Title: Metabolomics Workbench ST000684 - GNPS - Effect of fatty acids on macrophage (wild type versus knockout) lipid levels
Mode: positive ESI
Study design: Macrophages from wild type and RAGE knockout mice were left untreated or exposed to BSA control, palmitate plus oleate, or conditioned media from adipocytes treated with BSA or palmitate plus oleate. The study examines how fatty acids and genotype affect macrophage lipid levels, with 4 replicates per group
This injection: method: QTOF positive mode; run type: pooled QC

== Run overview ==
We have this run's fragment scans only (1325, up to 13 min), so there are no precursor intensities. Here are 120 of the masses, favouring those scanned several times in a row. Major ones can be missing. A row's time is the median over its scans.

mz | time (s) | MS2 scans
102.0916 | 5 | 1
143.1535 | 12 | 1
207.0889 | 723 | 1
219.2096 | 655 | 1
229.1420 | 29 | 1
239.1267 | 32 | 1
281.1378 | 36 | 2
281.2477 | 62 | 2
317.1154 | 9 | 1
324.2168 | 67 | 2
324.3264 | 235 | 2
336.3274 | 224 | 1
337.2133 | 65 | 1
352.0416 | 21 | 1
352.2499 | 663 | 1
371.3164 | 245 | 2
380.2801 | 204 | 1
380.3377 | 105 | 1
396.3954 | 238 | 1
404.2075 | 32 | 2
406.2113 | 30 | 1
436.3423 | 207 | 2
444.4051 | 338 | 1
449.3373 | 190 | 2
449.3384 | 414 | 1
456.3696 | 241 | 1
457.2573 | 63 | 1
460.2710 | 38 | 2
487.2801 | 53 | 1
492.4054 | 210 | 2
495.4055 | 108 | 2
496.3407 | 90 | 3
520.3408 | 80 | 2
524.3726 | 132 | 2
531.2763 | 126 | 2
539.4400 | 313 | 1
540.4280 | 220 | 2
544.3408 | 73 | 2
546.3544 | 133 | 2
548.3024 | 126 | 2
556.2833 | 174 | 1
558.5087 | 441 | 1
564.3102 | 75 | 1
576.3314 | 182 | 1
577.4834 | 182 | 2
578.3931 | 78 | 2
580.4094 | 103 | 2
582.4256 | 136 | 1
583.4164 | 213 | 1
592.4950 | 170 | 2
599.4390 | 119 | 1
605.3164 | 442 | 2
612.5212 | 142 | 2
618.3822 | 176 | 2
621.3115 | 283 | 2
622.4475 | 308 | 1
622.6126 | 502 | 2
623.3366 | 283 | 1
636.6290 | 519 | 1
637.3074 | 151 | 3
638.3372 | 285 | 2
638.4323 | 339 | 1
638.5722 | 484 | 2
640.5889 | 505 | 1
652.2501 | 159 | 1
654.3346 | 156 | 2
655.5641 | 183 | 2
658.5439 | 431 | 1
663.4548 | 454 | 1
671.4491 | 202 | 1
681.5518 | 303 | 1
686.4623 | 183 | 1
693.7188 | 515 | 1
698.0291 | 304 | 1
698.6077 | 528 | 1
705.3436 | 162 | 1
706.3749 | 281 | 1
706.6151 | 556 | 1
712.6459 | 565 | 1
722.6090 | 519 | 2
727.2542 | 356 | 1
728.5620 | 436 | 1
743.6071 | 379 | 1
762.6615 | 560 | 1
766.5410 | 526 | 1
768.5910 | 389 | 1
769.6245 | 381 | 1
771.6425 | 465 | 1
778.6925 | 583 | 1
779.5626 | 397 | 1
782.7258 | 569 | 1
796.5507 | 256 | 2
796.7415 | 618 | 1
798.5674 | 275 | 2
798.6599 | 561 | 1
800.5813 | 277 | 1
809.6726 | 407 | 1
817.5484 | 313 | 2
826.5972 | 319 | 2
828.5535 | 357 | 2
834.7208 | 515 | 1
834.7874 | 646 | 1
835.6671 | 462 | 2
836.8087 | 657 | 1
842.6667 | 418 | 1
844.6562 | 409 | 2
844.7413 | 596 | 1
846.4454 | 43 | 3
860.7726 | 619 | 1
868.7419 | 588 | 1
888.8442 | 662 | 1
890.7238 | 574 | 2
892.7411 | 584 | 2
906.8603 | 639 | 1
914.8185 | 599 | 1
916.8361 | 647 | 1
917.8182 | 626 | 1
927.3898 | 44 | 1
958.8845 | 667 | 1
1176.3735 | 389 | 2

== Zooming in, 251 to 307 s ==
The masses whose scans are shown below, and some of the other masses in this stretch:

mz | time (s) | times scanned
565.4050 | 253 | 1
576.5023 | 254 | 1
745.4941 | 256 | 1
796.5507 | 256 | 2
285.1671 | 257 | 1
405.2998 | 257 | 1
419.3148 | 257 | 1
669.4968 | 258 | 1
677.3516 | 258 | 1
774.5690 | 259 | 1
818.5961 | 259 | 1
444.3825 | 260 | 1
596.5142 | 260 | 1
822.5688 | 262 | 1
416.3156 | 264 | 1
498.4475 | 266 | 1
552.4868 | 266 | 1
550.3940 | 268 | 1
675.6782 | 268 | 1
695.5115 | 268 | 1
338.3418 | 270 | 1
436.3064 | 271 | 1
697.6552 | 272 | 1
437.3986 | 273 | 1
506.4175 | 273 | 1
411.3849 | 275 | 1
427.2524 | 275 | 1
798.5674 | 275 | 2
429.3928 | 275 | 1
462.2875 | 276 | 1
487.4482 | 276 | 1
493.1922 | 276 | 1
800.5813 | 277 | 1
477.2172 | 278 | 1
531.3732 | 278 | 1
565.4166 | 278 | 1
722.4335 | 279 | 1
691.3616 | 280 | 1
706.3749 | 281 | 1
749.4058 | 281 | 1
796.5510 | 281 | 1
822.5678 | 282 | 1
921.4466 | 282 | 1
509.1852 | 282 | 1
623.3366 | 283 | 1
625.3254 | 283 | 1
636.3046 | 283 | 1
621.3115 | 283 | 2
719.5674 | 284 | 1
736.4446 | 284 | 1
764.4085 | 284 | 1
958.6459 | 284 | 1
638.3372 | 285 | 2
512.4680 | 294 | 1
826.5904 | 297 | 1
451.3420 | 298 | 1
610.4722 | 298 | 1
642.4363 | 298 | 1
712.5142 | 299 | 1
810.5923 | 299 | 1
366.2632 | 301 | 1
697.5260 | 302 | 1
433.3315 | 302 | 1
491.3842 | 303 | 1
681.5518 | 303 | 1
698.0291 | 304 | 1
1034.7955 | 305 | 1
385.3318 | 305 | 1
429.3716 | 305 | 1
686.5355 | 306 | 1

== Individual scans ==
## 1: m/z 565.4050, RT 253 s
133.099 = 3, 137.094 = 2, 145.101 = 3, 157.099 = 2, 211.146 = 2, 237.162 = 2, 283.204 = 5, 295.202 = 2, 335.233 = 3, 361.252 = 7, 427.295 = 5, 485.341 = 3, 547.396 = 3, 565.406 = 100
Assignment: The ion at 283.204 would be the monomer if this is a proton-bound dimer. Fragments with one fitting formula: 145.101 C11H13+. No confident formula. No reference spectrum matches.

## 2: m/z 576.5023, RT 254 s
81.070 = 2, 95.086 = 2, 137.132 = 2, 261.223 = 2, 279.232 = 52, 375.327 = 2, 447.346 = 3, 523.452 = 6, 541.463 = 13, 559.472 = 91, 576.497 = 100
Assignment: C36H66NO4+; most likely C36H62O4 as [M+NH4]+. No structure assigned.
Peaks:
576.497 precursor
559.472 C36H63O4+ (NH3 lost)
541.463 C36H61O3+ (H2O + NH3 lost)
523.452 C36H59O2+ (2 H2O + NH3 lost)
279.232 C18H31O2+

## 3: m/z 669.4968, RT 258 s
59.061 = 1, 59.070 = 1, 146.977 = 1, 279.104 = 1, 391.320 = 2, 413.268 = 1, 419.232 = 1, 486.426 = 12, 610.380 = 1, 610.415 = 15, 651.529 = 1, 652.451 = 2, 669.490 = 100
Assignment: Tentatively the lipid SM 30:1;O2 (C35H71N2O6P, [M+Na]+).
Peaks:
669.490 precursor
610.415 C32H62NNaO6P+ (C3H9N lost)
59.061 C2H7N2+

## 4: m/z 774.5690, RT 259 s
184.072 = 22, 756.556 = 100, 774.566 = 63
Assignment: Tentatively the lipid PC 34:2;O (C42H80NO9P, [M+H]+). This scan alone may not settle the call.
Peaks:
774.566 precursor
756.556 C42H79NO8P+ (H2O lost)
184.072 C5H15NO4P+

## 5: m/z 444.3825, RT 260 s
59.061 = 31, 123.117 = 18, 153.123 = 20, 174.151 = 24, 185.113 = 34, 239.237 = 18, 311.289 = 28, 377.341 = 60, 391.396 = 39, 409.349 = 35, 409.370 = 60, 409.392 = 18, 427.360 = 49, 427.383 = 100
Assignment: Fragments with one fitting formula: 123.117 C9H15+, 59.061 C2H7N2+. Ranked ion formulas (unconfirmed): C29H50NO2+, score 0.19. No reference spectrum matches.

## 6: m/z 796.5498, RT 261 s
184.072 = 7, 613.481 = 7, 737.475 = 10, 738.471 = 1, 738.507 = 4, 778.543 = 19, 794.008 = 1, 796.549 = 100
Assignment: Appears at about the same time as scan 4, and together they fit one molecule, C42H80NO9P, as [M+H]+ there and [M+Na]+ here. Without that clue: Best ion formula, uncertain: C44H79NO9P+.
Peaks:
796.549 precursor
738.507 C41H73NO8P+ (C3H6O lost)
738.471 C40H69NO9P+ (C4H10 lost)
737.475 C41H70O9P+ (C3H9N lost)
184.072 C5H15NO4P+

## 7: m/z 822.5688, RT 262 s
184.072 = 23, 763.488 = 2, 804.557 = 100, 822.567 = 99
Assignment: C46H81NO9P+; most likely C46H80NO9P as [M+H]+. No structure assigned.
Peaks:
822.567 precursor
804.557 C46H79NO8P+ (H2O lost)
184.072 C5H15NO4P+

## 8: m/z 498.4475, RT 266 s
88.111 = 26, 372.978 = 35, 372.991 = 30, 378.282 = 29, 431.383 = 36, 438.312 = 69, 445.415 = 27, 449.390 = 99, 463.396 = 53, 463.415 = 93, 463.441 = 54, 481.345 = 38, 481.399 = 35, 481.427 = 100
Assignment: No confident formula. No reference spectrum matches.

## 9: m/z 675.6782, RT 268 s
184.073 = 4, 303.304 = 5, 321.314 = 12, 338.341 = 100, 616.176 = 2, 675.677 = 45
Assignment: Ion formula C44H87N2O2+; adduct and structure open. Likely class: Fatty Acyls.
Peaks:
675.677 precursor
338.341 C22H44NO+
321.314 C22H41O+
303.304 C22H39+

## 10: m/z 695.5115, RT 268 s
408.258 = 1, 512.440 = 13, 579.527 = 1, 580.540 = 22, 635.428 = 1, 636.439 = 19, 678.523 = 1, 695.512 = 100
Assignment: Ion formula C37H73N2NaO6P+; adduct and structure open. Likely class: Sphingolipids.
Peaks:
695.512 precursor
636.439 C34H64NNaO6P+ (C3H9N lost)
512.440 C32H59NNaO2+ (C5H14NO4P lost)

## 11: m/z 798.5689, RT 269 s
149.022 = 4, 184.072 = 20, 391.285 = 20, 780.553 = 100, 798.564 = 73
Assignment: C44H81NO9P+; most likely C44H80NO9P as [M+H]+. No structure assigned. Likely class: Glycerophospholipids.
Peaks:
798.564 precursor
780.553 C44H79NO8P+ (H2O lost)
391.285 C24H39O4+
184.072 C5H15NO4P+
149.022 C8H5O3+

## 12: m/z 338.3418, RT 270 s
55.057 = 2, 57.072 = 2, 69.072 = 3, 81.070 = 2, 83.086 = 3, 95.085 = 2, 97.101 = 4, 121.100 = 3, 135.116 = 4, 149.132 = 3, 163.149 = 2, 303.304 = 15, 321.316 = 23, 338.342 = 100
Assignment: Ion formula C22H44NO+; adduct and structure open.
Peaks:
338.342 precursor
321.316 C22H41O+ (NH3 lost)
303.304 C22H39+ (H2O + NH3 lost)
163.149 C12H19+
149.132 C11H17+
135.116 C10H15+
121.100 C9H13+
97.101 C7H13+
95.085 C7H11+
83.086 C6H11+
81.070 C6H9+

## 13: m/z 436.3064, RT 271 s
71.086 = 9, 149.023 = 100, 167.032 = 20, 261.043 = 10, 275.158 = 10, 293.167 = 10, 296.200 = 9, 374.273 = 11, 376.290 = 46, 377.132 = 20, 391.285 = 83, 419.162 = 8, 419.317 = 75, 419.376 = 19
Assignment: Losses from the precursor: CH3NO to 391.285. Fragments with one fitting formula: 71.086 C5H11+. No confident formula. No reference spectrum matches.

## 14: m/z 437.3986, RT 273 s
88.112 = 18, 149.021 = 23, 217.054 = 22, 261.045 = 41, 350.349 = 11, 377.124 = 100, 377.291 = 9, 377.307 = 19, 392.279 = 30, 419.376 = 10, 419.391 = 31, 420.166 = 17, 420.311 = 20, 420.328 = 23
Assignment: Fragments with one fitting formula: 88.112 C5H14N+. No confident formula. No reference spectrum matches.

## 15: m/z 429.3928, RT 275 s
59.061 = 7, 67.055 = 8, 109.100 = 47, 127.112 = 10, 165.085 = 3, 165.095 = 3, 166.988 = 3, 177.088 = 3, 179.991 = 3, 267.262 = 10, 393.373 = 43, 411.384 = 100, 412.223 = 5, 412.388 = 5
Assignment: C26H53O4+; most likely C26H52O4 as [M+H]+. No structure assigned.
Peaks:
411.384 C26H51O3+ (H2O lost)
393.373 C26H49O2+ (2 H2O lost)
127.112 C8H15O+
109.100 C8H13+
67.055 C5H7+

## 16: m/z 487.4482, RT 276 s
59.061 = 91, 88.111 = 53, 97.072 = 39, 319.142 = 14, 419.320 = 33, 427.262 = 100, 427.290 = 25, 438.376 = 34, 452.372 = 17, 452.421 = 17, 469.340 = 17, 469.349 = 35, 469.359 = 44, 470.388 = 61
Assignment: Fragments with one fitting formula: 88.111 C5H14N+, 59.061 C2H7N2+. No confident formula. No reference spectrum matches.

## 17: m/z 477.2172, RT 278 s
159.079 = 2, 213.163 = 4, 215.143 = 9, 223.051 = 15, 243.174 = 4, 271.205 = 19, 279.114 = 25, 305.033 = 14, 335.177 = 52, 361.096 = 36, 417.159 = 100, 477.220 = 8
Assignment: Ranked ion formulas (unconfirmed): C31H29N2O3+, score 0.17. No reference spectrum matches.

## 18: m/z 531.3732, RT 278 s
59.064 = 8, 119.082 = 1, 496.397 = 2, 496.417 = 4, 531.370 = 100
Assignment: Best ion formula, uncertain: C31H52N2O3P+. This ion alone may not settle the call.

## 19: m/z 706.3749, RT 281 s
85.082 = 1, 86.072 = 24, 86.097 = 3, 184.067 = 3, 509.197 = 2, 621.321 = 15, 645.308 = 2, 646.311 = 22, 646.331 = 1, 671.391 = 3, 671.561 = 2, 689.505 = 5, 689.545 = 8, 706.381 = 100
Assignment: Fragments with one fitting formula: 86.097 C5H12N+. Ranked ion formulas (unconfirmed): C44H52NO7+, score 0.21. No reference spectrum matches.

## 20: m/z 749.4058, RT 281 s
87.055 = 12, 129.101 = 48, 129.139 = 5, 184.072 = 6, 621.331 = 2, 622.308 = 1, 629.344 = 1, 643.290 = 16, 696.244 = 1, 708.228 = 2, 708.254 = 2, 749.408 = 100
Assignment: Fragments with one fitting formula: 129.139 C7H17N2+, 87.055 C3H7N2O+. No confident formula. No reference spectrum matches.

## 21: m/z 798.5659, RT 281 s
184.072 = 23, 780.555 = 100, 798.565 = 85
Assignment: C44H81NO9P+; most likely C44H80NO9P as [M+H]+. No structure assigned.
Peaks:
798.565 precursor
780.555 C44H79NO8P+ (H2O lost)
184.072 C5H15NO4P+

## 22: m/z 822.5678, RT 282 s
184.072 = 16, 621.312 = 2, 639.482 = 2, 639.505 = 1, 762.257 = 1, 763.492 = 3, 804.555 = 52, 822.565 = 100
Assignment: Likely the lipid PC 38:6;O (C46H80NO9P, [M+H]+).
Peaks:
822.565 precursor
804.555 C46H79NO8P+ (H2O lost)
763.492 C43H72O9P+ (C3H9N lost)
184.072 C5H15NO4P+

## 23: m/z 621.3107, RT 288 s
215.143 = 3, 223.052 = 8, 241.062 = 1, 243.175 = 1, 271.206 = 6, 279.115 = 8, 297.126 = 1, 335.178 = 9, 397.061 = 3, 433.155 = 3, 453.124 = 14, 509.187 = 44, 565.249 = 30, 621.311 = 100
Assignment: C33H51O7P2+; most likely C33H50O7P2 as [M+H]+. No structure assigned.
Peaks:
621.311 precursor
565.249 C29H43O7P2+ (C4H8 lost)
509.187 C25H35O7P2+ (C8H16 lost)
453.124 C21H27O7P2+ (C12H24 lost)
433.155 C19H31O7P2+ (C14H20 lost)
397.061 C17H19O7P2+
271.206 C19H27O+
223.052 C11H12O3P+
215.143 C15H19O+

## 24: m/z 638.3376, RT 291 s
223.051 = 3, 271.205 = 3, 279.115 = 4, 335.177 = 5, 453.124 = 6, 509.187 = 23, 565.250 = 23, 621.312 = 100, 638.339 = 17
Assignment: Appears at about the same time as scan 23, and the two masses fit one molecule, C33H50O7P2, as [M+H]+ there and [M+NH4]+ here. So this ion is probably C33H54NO7P2+.
Peaks:
638.339 precursor
621.312 C33H51O7P2+ (NH3 lost)
565.250 C29H43O7P2+ (C4H11N lost)
509.187 C25H35O7P2+ (C8H19N lost)
453.124 C21H27O7P2+ (C12H27N lost)
Structure candidates for C33H50O7P2 [M+NH4]+, most likely first:
0.39 CC(C)(C)c1ccc(OP2OCC3(CO2)COP(=O)(Oc2ccc(C(C)(C)C)cc2C(C)(C)C)OC3)c(C(C)(C)C)c1
0.61 none of these

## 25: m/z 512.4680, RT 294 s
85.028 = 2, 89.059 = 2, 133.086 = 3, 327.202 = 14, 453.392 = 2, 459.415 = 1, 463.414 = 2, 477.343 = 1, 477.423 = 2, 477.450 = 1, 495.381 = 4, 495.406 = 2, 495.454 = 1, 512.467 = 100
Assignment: Best ion formula, uncertain: C31H62NO4+.

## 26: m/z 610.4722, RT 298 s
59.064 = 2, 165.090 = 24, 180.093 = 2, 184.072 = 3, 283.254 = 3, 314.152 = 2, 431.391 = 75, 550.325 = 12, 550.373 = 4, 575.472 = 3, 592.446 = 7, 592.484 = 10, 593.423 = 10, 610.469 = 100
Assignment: Best ion formula, uncertain: C35H64NO7+. This scan alone may not settle the call.

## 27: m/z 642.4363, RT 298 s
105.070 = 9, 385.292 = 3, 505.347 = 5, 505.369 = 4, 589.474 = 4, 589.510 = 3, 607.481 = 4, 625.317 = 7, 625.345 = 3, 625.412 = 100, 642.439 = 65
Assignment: Best ion formula, uncertain: C38H60NO7+.
Peaks:
642.439 precursor
625.412 C38H57O7+ (NH3 lost)
105.070 C8H9+
Structure candidates for C38H56O7 [M+NH4]+, most likely first:
0.10 CCCCCCCCCCCCCCCC(=O)OCC(O)C1OC(c2ccc(C)cc2)OC2COC(c3ccc(C)cc3)OC21 (in silico)
0.90 none of these

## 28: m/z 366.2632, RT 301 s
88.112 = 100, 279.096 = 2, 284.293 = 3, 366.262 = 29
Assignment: Best ion formula, uncertain: C21H36NO4+.
Peaks:
366.262 precursor
88.112 C5H14N+

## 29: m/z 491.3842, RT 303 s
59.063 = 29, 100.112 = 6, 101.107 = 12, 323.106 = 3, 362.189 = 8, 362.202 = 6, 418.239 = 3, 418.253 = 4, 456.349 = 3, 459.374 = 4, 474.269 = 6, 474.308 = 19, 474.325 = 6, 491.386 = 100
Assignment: Fragments with one fitting formula: 101.107 C5H13N2+, 100.112 C6H14N+. No confident formula. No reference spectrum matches.

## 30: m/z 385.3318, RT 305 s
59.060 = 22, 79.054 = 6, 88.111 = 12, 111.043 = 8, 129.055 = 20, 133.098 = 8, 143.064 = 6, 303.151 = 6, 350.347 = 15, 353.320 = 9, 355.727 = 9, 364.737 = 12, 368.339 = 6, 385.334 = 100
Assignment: Fragments with one fitting formula: 129.055 C6H9O3+, 88.111 C5H14N+, 79.054 C6H7+, 59.060 C2H7N2+. No confident formula. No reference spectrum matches.

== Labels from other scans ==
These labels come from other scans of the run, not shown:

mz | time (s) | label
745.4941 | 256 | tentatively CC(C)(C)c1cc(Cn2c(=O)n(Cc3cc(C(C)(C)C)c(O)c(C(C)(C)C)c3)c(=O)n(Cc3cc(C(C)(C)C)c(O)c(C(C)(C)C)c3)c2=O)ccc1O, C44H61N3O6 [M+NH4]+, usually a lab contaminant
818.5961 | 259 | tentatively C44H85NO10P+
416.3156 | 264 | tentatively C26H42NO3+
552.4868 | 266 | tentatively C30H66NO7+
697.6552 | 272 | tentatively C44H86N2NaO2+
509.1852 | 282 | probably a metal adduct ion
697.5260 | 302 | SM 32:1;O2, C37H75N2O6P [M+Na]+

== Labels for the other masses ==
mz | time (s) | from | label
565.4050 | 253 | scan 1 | unassigned
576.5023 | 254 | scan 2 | probably C36H62O4 [M+NH4]+
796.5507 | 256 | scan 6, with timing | tentatively C44H79NO9P+, though it may just be [M+Na]+ of the molecule that gives 774.5690 (tentatively PC 34:2;O)
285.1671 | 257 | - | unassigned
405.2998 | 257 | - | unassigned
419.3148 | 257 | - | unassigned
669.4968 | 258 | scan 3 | tentatively SM 30:1;O2, C35H71N2O6P [M+Na]+
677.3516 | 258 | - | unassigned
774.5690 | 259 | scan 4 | tentatively PC 34:2;O, C42H80NO9P [M+H]+
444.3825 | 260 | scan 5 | unassigned
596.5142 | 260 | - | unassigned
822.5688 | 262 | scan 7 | probably C46H80NO9P [M+H]+
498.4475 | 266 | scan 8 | unassigned
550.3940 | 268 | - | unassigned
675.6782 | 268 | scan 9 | C44H87N2O2+
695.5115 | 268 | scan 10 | C37H73N2NaO6P+
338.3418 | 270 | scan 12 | C22H44NO+
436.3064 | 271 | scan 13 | unassigned
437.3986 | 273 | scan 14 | unassigned
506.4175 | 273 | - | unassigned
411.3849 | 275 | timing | probably [M+H-H2O]+ of the molecule that gives 429.3928 (C26H52O4)
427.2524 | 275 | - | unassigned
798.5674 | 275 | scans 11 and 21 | probably C44H80NO9P [M+H]+
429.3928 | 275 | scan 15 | probably C26H52O4 [M+H]+
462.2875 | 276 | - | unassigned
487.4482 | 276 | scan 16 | unassigned
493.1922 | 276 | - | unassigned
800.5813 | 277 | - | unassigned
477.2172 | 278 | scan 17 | unassigned
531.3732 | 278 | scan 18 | tentatively C31H52N2O3P+
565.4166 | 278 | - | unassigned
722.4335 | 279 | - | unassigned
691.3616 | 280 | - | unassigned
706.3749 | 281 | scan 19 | unassigned
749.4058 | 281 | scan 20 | unassigned
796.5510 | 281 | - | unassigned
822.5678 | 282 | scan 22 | likely PC 38:6;O, C46H80NO9P [M+H]+
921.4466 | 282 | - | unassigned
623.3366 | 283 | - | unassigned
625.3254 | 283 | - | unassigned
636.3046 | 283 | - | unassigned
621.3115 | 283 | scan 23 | probably C33H50O7P2 [M+H]+
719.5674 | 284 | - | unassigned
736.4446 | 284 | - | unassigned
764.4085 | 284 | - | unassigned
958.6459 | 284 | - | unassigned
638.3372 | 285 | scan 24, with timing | probably [M+NH4]+ of the molecule that gives 621.3115 (C33H50O7P2)
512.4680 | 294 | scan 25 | tentatively C31H62NO4+
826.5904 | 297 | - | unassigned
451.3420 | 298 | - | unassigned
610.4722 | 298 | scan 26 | tentatively C35H64NO7+
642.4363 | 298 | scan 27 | tentatively C38H60NO7+
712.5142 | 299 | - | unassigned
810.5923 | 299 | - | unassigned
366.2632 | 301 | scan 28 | tentatively C21H36NO4+
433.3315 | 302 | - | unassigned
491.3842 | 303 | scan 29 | unassigned
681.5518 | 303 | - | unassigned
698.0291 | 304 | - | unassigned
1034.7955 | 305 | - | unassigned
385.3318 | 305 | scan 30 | unassigned
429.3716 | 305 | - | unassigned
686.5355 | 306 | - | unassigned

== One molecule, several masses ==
- At 275 s, 2 masses probably come from one molecule, C26H52O4: 429.3928 [M+H]+ and 411.3849 [M+H-H2O]+.
- At 283 s, 2 masses probably come from one molecule, C33H50O7P2: 621.3115 [M+H]+ and 638.3372 [M+NH4]+.